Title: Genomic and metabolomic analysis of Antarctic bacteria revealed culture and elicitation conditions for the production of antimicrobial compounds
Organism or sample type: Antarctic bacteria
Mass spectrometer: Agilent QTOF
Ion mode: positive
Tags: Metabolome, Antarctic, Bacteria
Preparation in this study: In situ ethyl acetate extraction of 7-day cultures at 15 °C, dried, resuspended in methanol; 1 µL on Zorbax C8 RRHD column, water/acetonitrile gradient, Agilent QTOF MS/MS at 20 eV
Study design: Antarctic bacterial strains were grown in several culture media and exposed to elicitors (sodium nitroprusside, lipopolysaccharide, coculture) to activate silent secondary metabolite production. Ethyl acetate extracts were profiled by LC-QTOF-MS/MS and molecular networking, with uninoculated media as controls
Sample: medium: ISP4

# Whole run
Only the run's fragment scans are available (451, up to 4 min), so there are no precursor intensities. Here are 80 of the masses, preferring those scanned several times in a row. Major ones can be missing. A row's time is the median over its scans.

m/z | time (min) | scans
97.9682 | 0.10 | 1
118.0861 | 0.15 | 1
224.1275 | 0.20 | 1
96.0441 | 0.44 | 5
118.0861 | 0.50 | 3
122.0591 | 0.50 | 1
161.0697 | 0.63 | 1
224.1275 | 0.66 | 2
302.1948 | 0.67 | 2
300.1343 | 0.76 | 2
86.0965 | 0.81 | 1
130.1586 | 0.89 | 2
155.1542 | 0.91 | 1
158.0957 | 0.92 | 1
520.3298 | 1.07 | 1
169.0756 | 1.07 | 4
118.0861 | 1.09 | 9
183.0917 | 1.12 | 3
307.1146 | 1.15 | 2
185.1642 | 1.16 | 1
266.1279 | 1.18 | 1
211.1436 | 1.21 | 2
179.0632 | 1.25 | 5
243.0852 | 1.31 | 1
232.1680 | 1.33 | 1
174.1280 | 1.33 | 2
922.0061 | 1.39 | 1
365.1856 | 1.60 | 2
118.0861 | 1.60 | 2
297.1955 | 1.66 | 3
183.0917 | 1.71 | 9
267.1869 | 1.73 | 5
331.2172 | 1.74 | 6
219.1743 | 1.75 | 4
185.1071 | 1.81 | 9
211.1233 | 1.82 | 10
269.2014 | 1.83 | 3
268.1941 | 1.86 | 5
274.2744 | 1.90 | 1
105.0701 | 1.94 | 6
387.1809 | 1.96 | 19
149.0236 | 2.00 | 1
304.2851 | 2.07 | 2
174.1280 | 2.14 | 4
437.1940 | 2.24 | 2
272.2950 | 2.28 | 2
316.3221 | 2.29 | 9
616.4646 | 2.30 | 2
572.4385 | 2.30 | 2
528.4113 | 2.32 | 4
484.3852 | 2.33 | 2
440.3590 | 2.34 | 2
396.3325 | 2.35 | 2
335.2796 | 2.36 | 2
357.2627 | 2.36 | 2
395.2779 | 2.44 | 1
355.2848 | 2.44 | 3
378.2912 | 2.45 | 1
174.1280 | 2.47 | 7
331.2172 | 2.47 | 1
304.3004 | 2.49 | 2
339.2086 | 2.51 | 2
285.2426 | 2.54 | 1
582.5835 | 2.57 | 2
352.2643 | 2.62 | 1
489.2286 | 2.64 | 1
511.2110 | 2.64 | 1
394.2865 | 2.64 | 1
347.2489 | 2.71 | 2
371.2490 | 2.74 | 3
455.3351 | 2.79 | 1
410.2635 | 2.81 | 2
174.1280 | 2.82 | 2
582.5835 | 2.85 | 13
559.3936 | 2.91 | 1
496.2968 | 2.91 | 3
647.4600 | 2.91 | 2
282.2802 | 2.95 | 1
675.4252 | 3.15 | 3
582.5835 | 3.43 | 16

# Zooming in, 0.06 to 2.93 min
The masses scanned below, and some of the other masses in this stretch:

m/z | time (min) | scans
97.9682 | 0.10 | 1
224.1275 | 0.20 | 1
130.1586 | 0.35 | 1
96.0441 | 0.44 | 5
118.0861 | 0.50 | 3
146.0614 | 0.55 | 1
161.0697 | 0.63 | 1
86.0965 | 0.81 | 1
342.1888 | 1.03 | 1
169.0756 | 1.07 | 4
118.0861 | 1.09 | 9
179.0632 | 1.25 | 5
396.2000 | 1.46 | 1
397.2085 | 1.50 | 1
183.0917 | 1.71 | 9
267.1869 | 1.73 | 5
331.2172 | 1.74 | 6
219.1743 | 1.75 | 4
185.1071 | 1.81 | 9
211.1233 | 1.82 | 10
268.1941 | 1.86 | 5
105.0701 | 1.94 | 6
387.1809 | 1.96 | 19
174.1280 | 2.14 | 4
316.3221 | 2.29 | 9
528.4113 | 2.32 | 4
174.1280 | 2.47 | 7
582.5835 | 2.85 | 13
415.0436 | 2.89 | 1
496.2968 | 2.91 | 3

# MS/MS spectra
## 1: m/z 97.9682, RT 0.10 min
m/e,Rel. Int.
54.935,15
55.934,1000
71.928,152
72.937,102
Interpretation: Likely inorganic or metal-containing ion. Confidence 0.80.

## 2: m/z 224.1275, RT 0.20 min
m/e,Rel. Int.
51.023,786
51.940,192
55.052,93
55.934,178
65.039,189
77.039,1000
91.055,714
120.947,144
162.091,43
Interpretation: The ion is C12H18NO3+. This scan alone may not settle the call. Confidence 0.98.
Peak formulas, by exact mass: m/z 51.023 C4H3+; m/z 55.052 C4H7+; m/z 65.039 C5H5+; m/z 77.039 C6H5+; m/z 91.055 C7H7+; m/z 162.091 C10H12NO+

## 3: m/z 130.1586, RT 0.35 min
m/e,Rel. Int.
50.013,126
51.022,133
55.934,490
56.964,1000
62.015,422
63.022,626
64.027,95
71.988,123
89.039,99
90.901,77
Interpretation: Best ion formula, uncertain: C8H20N+. This scan alone may not settle the call. Some main peaks are unassigned, so the spectrum may be mixed.

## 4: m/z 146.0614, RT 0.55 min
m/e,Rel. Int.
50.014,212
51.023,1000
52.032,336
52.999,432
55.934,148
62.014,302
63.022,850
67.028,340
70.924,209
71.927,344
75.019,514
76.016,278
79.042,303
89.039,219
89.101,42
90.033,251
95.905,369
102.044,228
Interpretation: Small ions: 89.039 C7H5+, 51.023 C4H3+. No confident formula. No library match.

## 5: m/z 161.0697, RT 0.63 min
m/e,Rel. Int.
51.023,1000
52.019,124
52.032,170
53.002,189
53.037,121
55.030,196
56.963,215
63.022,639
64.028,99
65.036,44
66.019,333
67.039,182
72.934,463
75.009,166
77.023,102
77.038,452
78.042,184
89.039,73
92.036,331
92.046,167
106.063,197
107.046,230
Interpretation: Best ion formula, uncertain: C9H9N2O+. This ion alone may not settle the call. Confidence 0.67.
Peak formulas, by exact mass: m/z 51.023 C4H3+; m/z 52.019 C3H2N+; m/z 53.002 C3HO+; m/z 53.037 C4H5+; m/z 55.030 C2H3N2+; m/z 63.022 C5H3+; m/z 77.038 C6H5+; m/z 89.039 C7H5+

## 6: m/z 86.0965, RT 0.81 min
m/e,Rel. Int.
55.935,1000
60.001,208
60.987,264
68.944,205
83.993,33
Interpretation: Best ion formula, uncertain: C5H12N+. Some main peaks are unassigned, so the spectrum may be mixed.

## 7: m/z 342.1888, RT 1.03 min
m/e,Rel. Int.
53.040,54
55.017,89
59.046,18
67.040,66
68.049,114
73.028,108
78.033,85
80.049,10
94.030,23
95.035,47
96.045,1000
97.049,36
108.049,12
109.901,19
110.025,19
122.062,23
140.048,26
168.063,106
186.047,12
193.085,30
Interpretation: Small ions: 73.028 C3H5O2+, 68.049 C4H6N+, 55.017 C3H3O+, 53.040 C4H5+. No confident formula. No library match.

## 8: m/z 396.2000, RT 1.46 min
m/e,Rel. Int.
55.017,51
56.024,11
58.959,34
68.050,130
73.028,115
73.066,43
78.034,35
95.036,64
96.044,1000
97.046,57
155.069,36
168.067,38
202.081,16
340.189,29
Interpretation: Small ions: 73.028 C3H5O2+, 68.050 C4H6N+, 55.017 C3H3O+. No confident formula. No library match.

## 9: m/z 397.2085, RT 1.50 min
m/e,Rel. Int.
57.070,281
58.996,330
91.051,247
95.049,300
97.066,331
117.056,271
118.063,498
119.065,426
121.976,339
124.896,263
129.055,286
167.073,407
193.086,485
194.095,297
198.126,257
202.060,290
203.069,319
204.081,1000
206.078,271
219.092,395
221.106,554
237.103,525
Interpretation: Small ions: 97.066 C6H9O+, 57.070 C4H9+. No confident formula. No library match.

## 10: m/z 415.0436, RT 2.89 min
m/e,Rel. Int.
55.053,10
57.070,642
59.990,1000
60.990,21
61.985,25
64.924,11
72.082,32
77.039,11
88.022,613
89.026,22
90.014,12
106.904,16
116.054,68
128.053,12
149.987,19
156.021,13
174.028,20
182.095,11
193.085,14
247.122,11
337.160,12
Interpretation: Small ions: 57.070 C4H9+. Ranked ion formulas (unconfirmed): C15H15N2O10S+, score 0.09. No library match.

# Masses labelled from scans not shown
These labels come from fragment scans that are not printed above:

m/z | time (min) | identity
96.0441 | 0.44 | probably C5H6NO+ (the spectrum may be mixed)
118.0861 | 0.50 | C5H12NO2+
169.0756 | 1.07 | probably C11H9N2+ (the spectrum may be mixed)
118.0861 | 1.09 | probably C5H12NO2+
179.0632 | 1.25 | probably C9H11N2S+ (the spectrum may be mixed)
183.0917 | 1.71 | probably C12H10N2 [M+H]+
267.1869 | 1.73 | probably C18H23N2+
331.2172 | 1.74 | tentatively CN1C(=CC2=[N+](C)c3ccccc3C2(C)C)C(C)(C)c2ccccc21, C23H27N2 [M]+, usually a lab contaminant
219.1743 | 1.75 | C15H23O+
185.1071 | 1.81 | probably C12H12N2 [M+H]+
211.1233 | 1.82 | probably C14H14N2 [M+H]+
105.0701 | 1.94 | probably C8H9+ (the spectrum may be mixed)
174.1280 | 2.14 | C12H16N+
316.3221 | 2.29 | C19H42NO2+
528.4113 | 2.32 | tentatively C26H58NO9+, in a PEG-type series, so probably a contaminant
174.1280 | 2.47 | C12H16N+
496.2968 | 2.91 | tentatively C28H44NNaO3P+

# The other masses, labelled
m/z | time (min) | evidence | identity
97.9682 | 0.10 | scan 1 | probably an inorganic or metal-containing ion
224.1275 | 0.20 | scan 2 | probably C12H18NO3+
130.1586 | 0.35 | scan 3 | tentatively C8H20N+ (the spectrum may be mixed)
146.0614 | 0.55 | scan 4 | unlabelled
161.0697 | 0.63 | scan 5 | tentatively C9H9N2O+
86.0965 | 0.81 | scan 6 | tentatively C5H12N+ (the spectrum may be mixed)
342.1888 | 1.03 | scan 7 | unlabelled
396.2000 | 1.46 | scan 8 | unlabelled
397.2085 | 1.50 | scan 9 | unlabelled
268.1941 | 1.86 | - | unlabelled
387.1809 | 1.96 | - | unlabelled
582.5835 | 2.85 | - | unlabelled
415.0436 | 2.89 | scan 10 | unlabelled